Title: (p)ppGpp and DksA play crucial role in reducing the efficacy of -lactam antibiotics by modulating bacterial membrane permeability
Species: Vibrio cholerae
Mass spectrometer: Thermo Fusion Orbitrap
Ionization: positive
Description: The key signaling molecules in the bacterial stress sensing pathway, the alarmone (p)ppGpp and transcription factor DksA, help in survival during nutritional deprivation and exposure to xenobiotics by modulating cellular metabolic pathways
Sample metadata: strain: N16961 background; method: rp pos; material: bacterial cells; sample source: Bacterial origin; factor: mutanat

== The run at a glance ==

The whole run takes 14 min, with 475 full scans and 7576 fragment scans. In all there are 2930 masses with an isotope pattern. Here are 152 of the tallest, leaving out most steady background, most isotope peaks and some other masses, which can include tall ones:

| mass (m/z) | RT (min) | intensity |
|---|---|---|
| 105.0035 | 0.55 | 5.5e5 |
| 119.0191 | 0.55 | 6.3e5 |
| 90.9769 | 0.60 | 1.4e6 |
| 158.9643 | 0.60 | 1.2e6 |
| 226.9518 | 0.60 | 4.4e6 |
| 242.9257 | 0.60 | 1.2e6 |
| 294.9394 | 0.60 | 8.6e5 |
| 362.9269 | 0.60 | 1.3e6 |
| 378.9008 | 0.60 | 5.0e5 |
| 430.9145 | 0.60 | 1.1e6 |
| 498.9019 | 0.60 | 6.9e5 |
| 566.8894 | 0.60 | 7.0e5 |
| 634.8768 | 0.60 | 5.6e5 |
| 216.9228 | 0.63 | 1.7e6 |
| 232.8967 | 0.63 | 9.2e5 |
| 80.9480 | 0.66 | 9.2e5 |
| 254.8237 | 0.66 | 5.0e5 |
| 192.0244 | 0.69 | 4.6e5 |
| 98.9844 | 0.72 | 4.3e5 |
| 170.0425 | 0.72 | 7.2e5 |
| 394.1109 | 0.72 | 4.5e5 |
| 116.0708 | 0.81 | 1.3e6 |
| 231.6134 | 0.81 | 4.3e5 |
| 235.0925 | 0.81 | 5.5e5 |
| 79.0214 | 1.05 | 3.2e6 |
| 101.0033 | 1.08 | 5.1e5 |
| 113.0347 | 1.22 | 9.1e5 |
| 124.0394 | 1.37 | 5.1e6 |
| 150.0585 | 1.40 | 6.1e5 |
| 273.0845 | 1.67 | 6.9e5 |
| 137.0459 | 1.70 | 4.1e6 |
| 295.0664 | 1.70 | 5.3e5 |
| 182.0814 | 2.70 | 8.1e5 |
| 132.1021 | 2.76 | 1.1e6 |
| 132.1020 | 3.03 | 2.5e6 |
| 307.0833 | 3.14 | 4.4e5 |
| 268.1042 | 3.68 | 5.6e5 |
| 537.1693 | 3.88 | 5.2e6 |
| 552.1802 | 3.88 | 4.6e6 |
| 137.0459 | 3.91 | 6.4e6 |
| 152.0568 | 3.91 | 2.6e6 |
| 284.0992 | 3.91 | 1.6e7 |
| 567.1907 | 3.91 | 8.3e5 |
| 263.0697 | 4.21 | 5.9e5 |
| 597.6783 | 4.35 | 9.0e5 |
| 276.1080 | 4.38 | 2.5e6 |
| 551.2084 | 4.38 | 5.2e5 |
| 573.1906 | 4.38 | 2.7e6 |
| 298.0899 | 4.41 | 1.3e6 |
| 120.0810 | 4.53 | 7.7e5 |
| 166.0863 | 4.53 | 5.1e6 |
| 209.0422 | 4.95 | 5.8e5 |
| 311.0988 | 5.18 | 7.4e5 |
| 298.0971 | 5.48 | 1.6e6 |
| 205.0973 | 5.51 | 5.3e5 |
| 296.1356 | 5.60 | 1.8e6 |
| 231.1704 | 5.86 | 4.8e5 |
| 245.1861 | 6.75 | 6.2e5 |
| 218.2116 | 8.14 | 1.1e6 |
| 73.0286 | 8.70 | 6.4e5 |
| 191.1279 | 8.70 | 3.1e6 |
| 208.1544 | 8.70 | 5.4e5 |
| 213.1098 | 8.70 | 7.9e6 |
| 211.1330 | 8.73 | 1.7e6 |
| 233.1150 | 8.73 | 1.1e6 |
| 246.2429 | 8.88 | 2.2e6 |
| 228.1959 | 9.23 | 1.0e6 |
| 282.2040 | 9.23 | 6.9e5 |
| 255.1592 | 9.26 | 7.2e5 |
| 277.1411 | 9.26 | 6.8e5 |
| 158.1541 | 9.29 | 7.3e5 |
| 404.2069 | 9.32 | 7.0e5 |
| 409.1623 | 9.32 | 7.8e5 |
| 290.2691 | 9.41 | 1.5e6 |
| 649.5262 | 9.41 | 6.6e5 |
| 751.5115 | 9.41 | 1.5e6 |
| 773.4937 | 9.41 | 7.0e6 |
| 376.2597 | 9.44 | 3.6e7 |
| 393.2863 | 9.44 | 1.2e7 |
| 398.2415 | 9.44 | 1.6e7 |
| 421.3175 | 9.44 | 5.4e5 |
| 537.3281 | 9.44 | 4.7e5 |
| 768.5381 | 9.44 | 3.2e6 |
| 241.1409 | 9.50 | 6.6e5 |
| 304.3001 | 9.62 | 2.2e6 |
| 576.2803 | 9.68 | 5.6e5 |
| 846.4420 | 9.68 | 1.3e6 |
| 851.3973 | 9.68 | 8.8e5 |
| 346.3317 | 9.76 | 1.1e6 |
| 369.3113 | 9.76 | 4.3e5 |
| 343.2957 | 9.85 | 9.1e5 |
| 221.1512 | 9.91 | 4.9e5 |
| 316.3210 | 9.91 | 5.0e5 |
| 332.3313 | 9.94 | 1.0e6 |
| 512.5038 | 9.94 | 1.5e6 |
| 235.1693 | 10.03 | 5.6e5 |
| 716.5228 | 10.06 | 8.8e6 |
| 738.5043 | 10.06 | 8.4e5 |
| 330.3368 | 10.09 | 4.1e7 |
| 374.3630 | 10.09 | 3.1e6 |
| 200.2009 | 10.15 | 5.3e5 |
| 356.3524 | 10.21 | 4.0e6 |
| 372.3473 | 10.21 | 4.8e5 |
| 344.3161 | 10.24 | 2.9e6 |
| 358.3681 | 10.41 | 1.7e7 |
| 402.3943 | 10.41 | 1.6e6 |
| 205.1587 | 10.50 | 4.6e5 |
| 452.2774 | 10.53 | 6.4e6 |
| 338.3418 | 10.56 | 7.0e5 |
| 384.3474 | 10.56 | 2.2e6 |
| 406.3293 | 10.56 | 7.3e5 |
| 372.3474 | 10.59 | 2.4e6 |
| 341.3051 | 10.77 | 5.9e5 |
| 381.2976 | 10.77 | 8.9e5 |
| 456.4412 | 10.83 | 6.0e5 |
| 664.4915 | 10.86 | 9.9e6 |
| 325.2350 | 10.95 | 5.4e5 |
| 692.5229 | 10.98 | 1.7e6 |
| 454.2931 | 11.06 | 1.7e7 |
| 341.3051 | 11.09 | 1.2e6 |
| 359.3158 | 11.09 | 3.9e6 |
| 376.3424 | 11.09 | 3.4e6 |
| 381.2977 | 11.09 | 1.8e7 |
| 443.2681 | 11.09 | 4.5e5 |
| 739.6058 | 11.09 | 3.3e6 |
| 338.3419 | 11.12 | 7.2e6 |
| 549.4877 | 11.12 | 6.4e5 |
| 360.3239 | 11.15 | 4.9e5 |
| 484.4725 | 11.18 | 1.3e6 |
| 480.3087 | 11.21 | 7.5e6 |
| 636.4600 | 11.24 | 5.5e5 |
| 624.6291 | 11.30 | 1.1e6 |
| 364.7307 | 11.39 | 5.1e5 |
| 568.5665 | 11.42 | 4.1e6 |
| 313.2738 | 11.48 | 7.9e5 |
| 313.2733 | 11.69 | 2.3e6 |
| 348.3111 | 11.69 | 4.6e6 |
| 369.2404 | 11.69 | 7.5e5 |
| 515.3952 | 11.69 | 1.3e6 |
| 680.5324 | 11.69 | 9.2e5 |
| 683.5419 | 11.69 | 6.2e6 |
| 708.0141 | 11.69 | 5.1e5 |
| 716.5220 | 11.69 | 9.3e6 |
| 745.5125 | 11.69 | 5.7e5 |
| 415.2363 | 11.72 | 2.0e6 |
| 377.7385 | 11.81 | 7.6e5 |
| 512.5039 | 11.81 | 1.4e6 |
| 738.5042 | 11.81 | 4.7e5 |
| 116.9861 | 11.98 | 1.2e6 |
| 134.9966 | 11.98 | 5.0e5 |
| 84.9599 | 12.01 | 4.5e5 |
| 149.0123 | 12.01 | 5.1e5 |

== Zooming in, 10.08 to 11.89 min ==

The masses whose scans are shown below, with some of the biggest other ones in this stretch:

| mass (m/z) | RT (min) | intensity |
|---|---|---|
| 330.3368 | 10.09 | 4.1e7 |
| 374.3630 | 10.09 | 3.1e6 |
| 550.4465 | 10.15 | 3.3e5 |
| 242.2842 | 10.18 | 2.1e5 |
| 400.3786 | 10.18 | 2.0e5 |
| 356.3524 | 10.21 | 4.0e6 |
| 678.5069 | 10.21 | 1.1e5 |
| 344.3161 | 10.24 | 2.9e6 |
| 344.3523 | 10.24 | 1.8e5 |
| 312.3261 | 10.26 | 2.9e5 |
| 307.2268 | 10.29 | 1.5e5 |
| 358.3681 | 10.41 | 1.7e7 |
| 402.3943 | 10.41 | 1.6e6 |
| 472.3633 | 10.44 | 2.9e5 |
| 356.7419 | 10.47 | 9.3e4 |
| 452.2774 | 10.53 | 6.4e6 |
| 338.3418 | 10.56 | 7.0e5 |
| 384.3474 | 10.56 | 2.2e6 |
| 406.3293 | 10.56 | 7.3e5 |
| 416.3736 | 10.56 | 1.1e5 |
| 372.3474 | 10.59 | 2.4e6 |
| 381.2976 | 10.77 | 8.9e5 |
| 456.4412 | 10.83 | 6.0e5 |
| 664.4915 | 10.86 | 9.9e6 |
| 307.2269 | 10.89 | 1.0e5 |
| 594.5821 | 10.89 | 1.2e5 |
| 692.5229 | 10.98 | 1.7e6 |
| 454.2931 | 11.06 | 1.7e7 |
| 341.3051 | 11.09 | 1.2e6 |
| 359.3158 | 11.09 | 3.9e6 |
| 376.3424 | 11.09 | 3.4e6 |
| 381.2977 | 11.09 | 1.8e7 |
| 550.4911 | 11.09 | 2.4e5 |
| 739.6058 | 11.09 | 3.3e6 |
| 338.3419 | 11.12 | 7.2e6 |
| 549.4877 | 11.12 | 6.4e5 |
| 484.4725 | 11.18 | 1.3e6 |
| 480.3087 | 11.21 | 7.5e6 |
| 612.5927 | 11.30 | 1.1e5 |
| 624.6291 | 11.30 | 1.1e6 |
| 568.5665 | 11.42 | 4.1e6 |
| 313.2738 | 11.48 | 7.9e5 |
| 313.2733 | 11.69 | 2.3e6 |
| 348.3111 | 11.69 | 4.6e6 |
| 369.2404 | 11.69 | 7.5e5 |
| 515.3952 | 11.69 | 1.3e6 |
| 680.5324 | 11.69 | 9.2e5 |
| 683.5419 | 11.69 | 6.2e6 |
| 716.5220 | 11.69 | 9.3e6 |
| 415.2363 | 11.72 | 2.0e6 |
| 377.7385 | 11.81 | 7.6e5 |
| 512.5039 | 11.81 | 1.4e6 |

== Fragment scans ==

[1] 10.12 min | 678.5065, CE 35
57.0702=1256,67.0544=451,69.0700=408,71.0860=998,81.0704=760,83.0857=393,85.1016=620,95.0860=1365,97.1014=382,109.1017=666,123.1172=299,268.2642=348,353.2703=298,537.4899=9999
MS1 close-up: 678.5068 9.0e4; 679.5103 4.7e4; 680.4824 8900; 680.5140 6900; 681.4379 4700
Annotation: Fragments are those of a phosphatidylethanolamine. Mass fits PE 31:0, C36H72NO8P, as [M+H]+.
Peak assignments:
  m/z 57.0702 C4H9+
  m/z 67.0544 C5H7+
  m/z 69.0700 C5H9+
  m/z 71.0860 C5H11+
  m/z 81.0704 C6H9+
  m/z 85.1016 C6H13+
  m/z 95.0860 C7H11+
  m/z 109.1017 C8H13+
  m/z 537.4899 C34H65O4+

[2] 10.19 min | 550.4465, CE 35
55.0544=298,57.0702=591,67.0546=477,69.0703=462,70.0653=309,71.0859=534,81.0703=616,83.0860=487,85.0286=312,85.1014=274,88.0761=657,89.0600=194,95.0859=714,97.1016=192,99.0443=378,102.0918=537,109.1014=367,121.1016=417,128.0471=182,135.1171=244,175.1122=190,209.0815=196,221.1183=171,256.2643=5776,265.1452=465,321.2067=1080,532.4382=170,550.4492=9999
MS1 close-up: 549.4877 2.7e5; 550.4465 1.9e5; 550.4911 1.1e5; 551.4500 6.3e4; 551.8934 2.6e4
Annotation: Tentative composition C33H60NO5+.
Peak assignments:
  m/z 55.0544 C4H7+
  m/z 57.0702 C4H9+
  m/z 67.0546 C5H7+
  m/z 69.0703 C5H9+
  m/z 70.0653 C4H8N+
  m/z 71.0859 C5H11+
  m/z 81.0703 C6H9+
  m/z 83.0860 C6H11+
  m/z 85.0286 C4H5O2+
  m/z 85.1014 C6H13+
  m/z 88.0761 C4H10NO+
  m/z 95.0859 C7H11+
  m/z 99.0443 C5H7O2+
  m/z 102.0918 C5H12NO+
  m/z 109.1014 C8H13+
  m/z 121.1016 C9H13+
  m/z 135.1171 C10H15+
  m/z 256.2643 C16H34NO+
  m/z 265.1452 C15H21O4+
  m/z 321.2067 C19H29O4+
  m/z 550.4492 C33H60NO5+ precursor

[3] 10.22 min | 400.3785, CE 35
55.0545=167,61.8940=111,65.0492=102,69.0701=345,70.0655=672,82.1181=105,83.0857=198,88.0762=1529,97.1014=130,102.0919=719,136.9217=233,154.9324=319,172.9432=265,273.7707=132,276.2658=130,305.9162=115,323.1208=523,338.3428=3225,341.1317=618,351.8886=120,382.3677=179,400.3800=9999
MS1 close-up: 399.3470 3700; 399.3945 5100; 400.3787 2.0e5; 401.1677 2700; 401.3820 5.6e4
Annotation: Likely formula C24H49NO3 ([M+H]+, ion C24H50NO3+). Likely class: Organonitrogen compounds.
Chance of each structure:
  CCCCCCCCC=CCCCCCCCCN(CCO)CCOCCO as [M+H]+ (34%)
  tris(2-hydroxyethyl)-[(Z)-octadec-9-enyl]azanium, CCCCCCCCC=CCCCCCCCC[N+](CCO)(CCO)CCO as [M]+ (4%)
  none of these (62%)
Peak assignments:
  m/z 55.0545 C4H7+
  m/z 69.0701 C5H9+
  m/z 70.0655 C4H8N+
  m/z 83.0857 C6H11+
  m/z 88.0762 C4H10NO+
  m/z 97.1014 C7H13+
  m/z 102.0919 C5H12NO+
  m/z 338.3428 C22H44NO+ (loss of C2H6O2)
  m/z 400.3800 C24H50NO3+ precursor

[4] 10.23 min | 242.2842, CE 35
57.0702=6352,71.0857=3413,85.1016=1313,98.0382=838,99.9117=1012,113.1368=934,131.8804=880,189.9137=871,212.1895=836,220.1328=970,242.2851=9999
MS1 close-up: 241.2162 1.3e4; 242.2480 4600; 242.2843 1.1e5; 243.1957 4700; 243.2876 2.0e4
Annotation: The ion is C16H36N+. A better scan would help confirm this.
Peak assignments:
  m/z 57.0702 C4H9+
  m/z 71.0857 C5H11+
  m/z 85.1016 C6H13+
  m/z 242.2851 C16H36N+ precursor

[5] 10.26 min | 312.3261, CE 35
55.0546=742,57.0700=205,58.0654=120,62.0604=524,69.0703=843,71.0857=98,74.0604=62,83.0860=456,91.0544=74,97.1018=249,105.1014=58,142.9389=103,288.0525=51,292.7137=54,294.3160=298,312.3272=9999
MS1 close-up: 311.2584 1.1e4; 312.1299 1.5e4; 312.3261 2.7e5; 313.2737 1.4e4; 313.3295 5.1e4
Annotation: The ion is C20H42NO+. Likely class: Organonitrogen compounds.
Peak assignments:
  m/z 55.0546 C4H7+
  m/z 57.0700 C4H9+
  m/z 58.0654 C3H8N+
  m/z 62.0604 C2H8NO+
  m/z 69.0703 C5H9+
  m/z 71.0857 C5H11+
  m/z 74.0604 C3H8NO+
  m/z 83.0860 C6H11+
  m/z 97.1018 C7H13+
  m/z 294.3160 C20H40N+ (loss of H2O)
  m/z 312.3272 C20H42NO+ precursor

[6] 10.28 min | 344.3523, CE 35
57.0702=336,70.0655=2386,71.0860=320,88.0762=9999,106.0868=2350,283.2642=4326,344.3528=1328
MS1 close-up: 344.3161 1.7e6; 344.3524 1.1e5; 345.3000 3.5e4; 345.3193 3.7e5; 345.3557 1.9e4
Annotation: The ion is C21H46NO2+.

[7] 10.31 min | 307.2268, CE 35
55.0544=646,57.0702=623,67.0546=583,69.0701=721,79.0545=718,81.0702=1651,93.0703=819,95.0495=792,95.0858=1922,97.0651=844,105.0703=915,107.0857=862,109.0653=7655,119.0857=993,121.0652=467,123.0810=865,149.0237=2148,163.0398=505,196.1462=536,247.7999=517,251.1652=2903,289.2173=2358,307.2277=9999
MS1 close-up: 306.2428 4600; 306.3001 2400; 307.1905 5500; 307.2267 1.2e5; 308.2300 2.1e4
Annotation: The ion is C19H31O3+.
Peak assignments:
  m/z 55.0544 C4H7+
  m/z 57.0702 C4H9+
  m/z 67.0546 C5H7+
  m/z 69.0701 C5H9+
  m/z 79.0545 C6H7+
  m/z 81.0702 C6H9+
  m/z 93.0703 C7H9+
  m/z 95.0495 C6H7O+
  m/z 95.0858 C7H11+
  m/z 97.0651 C6H9O+
  m/z 105.0703 C8H9+
  m/z 107.0857 C8H11+
  m/z 109.0653 C7H9O+
  m/z 119.0857 C9H11+
  m/z 121.0652 C8H9O+
  m/z 123.0810 C8H11O+
  m/z 251.1652 C15H23O3+ (loss of C4H8)
  m/z 289.2173 C19H29O2+ (loss of H2O)
  m/z 307.2277 C19H31O3+ precursor

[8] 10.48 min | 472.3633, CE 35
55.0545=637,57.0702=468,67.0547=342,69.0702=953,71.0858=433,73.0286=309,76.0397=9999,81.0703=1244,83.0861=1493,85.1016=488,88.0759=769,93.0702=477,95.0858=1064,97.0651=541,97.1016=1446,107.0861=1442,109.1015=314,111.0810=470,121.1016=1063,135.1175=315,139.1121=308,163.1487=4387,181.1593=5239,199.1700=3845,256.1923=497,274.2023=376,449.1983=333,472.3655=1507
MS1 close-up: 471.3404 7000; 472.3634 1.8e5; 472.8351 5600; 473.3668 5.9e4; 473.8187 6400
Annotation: Tentative composition C26H50NO6+.
Peak assignments:
  m/z 55.0545 C4H7+
  m/z 57.0702 C4H9+
  m/z 69.0702 C5H9+
  m/z 71.0858 C5H11+
  m/z 76.0397 C2H6NO2+
  m/z 81.0703 C6H9+
  m/z 83.0861 C6H11+
  m/z 85.1016 C6H13+
  m/z 88.0759 C4H10NO+
  m/z 93.0702 C7H9+
  m/z 95.0858 C7H11+
  m/z 97.0651 C6H9O+
  m/z 97.1016 C7H13+
  m/z 107.0861 C8H11+
  m/z 111.0810 C7H11O+
  m/z 121.1016 C9H13+
  m/z 163.1487 C12H19+
  m/z 181.1593 C12H21O+
  m/z 199.1700 C12H23O2+
  m/z 256.1923 C14H26NO3+
  m/z 472.3655 C26H50NO6+ precursor

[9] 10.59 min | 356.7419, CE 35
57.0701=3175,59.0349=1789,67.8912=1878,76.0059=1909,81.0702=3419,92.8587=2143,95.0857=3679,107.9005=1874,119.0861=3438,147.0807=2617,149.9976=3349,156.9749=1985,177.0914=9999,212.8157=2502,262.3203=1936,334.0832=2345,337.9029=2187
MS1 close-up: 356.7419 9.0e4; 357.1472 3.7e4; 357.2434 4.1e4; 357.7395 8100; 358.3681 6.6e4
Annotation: Reads as multiply charged ion. This ion alone may not settle the call. The spectrum may be mixed.

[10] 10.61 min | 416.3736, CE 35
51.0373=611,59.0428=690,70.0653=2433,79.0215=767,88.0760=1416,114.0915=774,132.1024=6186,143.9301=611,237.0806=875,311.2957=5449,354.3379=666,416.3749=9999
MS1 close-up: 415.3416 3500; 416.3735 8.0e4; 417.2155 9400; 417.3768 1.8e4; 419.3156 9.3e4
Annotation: The ion is C24H50NO4+. Likely class: Fatty Acyls.
Peak assignments:
  m/z 70.0653 C4H8N+
  m/z 88.0760 C4H10NO+
  m/z 114.0915 C6H12NO+
  m/z 132.1024 C6H14NO2+
  m/z 311.2957 C20H39O2+
  m/z 354.3379 C22H44NO2+ (loss of C2H6O2)
  m/z 416.3749 C24H50NO4+ precursor

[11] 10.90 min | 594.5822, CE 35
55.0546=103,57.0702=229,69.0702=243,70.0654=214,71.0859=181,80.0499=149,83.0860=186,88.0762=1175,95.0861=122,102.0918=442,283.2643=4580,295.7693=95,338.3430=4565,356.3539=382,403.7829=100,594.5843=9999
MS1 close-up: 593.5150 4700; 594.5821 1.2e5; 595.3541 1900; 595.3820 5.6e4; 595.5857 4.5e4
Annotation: The ion is C38H76NO3+.
Peak assignments:
  m/z 57.0702 C4H9+
  m/z 69.0702 C5H9+
  m/z 70.0654 C4H8N+
  m/z 83.0860 C6H11+
  m/z 88.0762 C4H10NO+
  m/z 102.0918 C5H12NO+
  m/z 283.2643 C18H35O2+
  m/z 338.3430 C22H44NO+
  m/z 356.3539 C22H46NO2+
  m/z 594.5843 C38H76NO3+ precursor

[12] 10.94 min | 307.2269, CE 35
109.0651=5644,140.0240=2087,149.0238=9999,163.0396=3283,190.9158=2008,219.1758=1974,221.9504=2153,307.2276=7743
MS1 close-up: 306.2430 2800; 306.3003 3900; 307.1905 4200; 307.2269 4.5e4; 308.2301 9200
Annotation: Tentative composition C19H31O3+.

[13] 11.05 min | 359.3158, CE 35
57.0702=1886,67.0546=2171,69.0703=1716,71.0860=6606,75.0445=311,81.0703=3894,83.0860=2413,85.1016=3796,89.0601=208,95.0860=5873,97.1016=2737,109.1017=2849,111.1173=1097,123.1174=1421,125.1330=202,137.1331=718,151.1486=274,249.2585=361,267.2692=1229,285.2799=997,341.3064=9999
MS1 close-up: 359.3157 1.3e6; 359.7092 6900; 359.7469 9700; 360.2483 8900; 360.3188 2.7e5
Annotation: MG 18:0, C21H42O4, [M+H]+ (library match). The spectrum gives chain length, not branching or attachment site. Compound class: monoacylglycerol.
Peak assignments:
  m/z 57.0702 C4H9+
  m/z 67.0546 C5H7+
  m/z 69.0703 C5H9+
  m/z 71.0860 C5H11+
  m/z 75.0445 C3H7O2+
  m/z 81.0703 C6H9+
  m/z 83.0860 C6H11+
  m/z 85.1016 C6H13+
  m/z 95.0860 C7H11+
  m/z 97.1016 C7H13+
  m/z 109.1017 C8H13+
  m/z 111.1173 C8H15+
  m/z 123.1174 C9H15+
  m/z 125.1330 C9H17+
  m/z 137.1331 C10H17+
  m/z 151.1486 C11H19+
  m/z 249.2585 C18H33+
  m/z 267.2692 C18H35O+ (loss of C3H8O3)
  m/z 285.2799 C18H37O2+ (loss of C3H6O2)
  m/z 341.3064 C21H41O3+ (loss of H2O)

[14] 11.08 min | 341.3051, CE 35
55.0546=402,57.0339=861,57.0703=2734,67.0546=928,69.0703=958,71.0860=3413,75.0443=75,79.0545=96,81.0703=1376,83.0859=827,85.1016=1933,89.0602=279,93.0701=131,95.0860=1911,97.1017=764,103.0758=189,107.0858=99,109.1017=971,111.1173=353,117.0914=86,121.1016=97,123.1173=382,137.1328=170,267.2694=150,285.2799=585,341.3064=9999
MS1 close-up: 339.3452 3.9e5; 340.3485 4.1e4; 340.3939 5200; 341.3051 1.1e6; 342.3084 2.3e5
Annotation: Elutes with scan 13, and together they fit one molecule, C21H42O4, as [M+H]+ there and [M+H-H2O]+ here. The ion is then C21H41O3+.
Peak assignments:
  m/z 55.0546 C4H7+
  m/z 57.0339 C3H5O+
  m/z 57.0703 C4H9+
  m/z 67.0546 C5H7+
  m/z 69.0703 C5H9+
  m/z 71.0860 C5H11+
  m/z 81.0703 C6H9+
  m/z 83.0859 C6H11+
  m/z 85.1016 C6H13+
  m/z 95.0860 C7H11+
  m/z 97.1017 C7H13+
  m/z 103.0758 C5H11O2+
  m/z 109.1017 C8H13+
  m/z 111.1173 C8H15+
  m/z 123.1173 C9H15+
  m/z 137.1328 C10H17+
  m/z 267.2694 C18H35O+ (loss of C3H6O2)
  m/z 285.2799 C18H37O2+ (loss of C3H4O)
  m/z 341.3064 C21H41O3+ precursor

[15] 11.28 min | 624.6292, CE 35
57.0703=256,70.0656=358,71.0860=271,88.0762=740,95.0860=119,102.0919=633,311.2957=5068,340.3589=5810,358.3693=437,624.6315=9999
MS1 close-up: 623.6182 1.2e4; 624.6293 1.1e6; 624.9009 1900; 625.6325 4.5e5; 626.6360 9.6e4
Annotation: The ion is C40H82NO3+. Likely class: Fatty Acyls.
Peak assignments:
  m/z 57.0703 C4H9+
  m/z 70.0656 C4H8N+
  m/z 71.0860 C5H11+
  m/z 88.0762 C4H10NO+
  m/z 102.0919 C5H12NO+
  m/z 311.2957 C20H39O2+
  m/z 340.3589 C22H46NO+
  m/z 358.3693 C22H48NO2+
  m/z 624.6315 C40H82NO3+ precursor

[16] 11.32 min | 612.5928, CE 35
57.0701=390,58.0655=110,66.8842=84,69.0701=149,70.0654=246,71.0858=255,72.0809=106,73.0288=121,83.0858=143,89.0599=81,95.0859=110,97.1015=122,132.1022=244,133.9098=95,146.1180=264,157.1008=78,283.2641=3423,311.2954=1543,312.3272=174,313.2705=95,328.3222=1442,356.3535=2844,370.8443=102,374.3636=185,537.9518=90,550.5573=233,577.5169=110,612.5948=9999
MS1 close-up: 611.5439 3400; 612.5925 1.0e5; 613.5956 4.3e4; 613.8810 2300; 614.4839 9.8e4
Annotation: Tentative composition C38H78NO4+.
Peak assignments:
  m/z 57.0701 C4H9+
  m/z 69.0701 C5H9+
  m/z 70.0654 C4H8N+
  m/z 71.0858 C5H11+
  m/z 83.0858 C6H11+
  m/z 132.1022 C6H14NO2+
  m/z 146.1180 C7H16NO2+
  m/z 283.2641 C18H35O2+
  m/z 311.2954 C20H39O2+
  m/z 312.3272 C20H42NO+
  m/z 328.3222 C20H42NO2+
  m/z 356.3535 C22H46NO2+
  m/z 374.3636 C22H48NO3+
  m/z 550.5573 C36H72NO2+ (loss of C2H6O2)
  m/z 612.5948 C38H78NO4+ precursor

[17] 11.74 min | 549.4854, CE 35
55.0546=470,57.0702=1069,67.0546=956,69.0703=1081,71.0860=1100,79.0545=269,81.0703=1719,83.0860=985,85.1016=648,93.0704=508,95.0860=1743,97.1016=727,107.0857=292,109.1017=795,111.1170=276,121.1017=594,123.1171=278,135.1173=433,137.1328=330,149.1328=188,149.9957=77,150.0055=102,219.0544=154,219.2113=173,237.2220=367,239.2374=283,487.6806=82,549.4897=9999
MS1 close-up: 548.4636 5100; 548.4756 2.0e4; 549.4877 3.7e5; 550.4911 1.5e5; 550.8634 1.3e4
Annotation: Likely formula C35H66O5 ([M+H-H2O]+, ion C35H65O4+). Likely class: Glycerolipids.
Peak assignments:
  m/z 55.0546 C4H7+
  m/z 57.0702 C4H9+
  m/z 67.0546 C5H7+
  m/z 69.0703 C5H9+
  m/z 71.0860 C5H11+
  m/z 79.0545 C6H7+
  m/z 81.0703 C6H9+
  m/z 83.0860 C6H11+
  m/z 85.1016 C6H13+
  m/z 93.0704 C7H9+
  m/z 95.0860 C7H11+
  m/z 97.1016 C7H13+
  m/z 107.0857 C8H11+
  m/z 109.1017 C8H13+
  m/z 111.1170 C8H15+
  m/z 121.1017 C9H13+
  m/z 123.1171 C9H15+
  m/z 135.1173 C10H15+
  m/z 137.1328 C10H17+
  m/z 149.1328 C11H17+
  m/z 219.2113 C16H27+
  m/z 237.2220 C16H29O+
  m/z 239.2374 C16H31O+
  m/z 549.4897 C35H65O4+ precursor

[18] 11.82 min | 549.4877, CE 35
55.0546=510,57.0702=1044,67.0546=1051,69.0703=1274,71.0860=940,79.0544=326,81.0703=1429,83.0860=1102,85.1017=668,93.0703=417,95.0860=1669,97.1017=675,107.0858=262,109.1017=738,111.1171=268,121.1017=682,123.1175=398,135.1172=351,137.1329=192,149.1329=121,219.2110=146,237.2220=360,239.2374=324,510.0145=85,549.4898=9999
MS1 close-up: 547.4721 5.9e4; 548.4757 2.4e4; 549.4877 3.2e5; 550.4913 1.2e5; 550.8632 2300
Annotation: The ion is C35H65O4+. Likely class: Glycerolipids.
Peak assignments:
  m/z 55.0546 C4H7+
  m/z 57.0702 C4H9+
  m/z 67.0546 C5H7+
  m/z 69.0703 C5H9+
  m/z 71.0860 C5H11+
  m/z 79.0544 C6H7+
  m/z 81.0703 C6H9+
  m/z 83.0860 C6H11+
  m/z 85.1017 C6H13+
  m/z 93.0703 C7H9+
  m/z 95.0860 C7H11+
  m/z 97.1017 C7H13+
  m/z 107.0858 C8H11+
  m/z 109.1017 C8H13+
  m/z 111.1171 C8H15+
  m/z 121.1017 C9H13+
  m/z 123.1175 C9H15+
  m/z 135.1172 C10H15+
  m/z 137.1329 C10H17+
  m/z 149.1329 C11H17+
  m/z 219.2110 C16H27+
  m/z 237.2220 C16H29O+
  m/z 239.2374 C16H31O+
  m/z 549.4898 C35H65O4+ precursor

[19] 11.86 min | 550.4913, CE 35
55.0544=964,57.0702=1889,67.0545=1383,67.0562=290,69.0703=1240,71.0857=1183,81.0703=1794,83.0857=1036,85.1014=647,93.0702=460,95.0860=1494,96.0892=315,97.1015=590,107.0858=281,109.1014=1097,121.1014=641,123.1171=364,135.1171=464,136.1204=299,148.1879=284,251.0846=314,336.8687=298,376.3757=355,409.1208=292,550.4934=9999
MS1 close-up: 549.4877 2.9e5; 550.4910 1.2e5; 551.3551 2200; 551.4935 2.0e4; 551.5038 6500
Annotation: Tentative composition C35H65O4+.

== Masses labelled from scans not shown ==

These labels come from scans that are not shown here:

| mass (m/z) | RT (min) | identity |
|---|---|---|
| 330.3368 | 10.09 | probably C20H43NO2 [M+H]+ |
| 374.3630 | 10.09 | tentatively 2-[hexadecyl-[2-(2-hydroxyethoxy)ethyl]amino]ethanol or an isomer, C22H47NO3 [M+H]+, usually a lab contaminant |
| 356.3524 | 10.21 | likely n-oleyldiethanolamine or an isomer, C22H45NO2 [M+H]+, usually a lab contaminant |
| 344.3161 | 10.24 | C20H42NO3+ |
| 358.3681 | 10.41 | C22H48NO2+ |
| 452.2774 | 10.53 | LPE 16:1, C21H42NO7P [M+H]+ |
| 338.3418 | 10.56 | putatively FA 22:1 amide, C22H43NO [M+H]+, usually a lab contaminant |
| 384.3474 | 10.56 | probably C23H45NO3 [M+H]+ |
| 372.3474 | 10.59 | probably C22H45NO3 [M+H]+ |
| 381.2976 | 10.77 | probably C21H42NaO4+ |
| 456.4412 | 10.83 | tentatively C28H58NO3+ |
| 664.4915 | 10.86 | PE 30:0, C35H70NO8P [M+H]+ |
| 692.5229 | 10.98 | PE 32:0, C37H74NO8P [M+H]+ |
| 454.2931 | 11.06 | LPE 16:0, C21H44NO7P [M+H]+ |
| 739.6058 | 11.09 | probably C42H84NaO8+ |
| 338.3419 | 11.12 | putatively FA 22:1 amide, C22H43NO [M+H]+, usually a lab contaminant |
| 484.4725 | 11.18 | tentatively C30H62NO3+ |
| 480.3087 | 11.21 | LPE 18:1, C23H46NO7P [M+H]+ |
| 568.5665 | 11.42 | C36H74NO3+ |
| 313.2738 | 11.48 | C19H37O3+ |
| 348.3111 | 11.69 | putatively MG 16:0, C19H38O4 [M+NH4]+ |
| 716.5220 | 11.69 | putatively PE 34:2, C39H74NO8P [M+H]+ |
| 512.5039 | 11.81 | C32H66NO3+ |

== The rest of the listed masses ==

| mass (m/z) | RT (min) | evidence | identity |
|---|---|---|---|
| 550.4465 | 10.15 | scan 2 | tentatively C33H60NO5+ |
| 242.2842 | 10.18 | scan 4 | probably C16H36N+ |
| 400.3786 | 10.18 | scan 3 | probably C24H49NO3 [M+H]+ |
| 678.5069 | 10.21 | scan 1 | PE 31:0, C36H72NO8P [M+H]+ |
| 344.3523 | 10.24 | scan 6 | C21H46NO2+ |
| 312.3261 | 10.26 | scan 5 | C20H42NO+ |
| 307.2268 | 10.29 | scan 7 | C19H31O3+ |
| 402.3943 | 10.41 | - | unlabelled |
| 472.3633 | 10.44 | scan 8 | tentatively C26H50NO6+ |
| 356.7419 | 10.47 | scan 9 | probably a multiply charged ion |
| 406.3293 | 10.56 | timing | probably [M+Na]+ of the molecule that gives 384.3474 (C23H45NO3) |
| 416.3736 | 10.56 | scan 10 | C24H50NO4+ |
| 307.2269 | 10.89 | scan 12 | tentatively C19H31O3+ |
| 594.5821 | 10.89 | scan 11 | C38H76NO3+ |
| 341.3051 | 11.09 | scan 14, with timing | probably [M+H-H2O]+ of the molecule that gives 359.3158 (putatively MG 18:0) |
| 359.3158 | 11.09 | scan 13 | putatively MG 18:0, C21H42O4 [M+H]+ |
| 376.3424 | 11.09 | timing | probably [M+NH4]+ of the molecule that gives 359.3158 (putatively MG 18:0) |
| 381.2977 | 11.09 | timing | probably [M+Na]+ of the molecule that gives 359.3158 (putatively MG 18:0) |
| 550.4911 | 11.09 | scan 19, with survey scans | probably an isotope peak of 549.4877 |
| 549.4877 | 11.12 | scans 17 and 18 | probably C35H66O5 [M+H-H2O]+ |
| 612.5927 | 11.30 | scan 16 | tentatively C38H78NO4+ |
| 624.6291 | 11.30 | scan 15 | C40H82NO3+ |
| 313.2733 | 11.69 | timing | probably [M+H-H2O]+ of the molecule that gives 348.3111 (putatively MG 16:0) |
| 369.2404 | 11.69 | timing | probably [M+K]+ of the molecule that gives 348.3111 (putatively MG 16:0) |
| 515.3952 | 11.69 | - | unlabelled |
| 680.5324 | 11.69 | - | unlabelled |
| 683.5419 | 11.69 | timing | probably [2M+Na]+ of the molecule that gives 348.3111 (putatively MG 16:0) |
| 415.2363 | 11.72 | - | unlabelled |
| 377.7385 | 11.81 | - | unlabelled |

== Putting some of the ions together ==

- At 10.56 min, 2 masses probably come from one molecule, C23H45NO3: 384.3474 [M+H]+ and 406.3293 [M+Na]+.
- At 11.09 min, 4 masses probably come from one molecule, putatively MG 18:0 (C21H42O4): 359.3158 [M+H]+, 381.2977 [M+Na]+, 376.3424 [M+NH4]+ and 341.3051 [M+H-H2O]+.
- At 11.69 min, 4 masses probably come from one molecule, putatively MG 16:0 (C19H38O4): 348.3111 [M+NH4]+, 369.2404 [M+K]+, 313.2733 [M+H-H2O]+ and 683.5419 [2M+Na]+.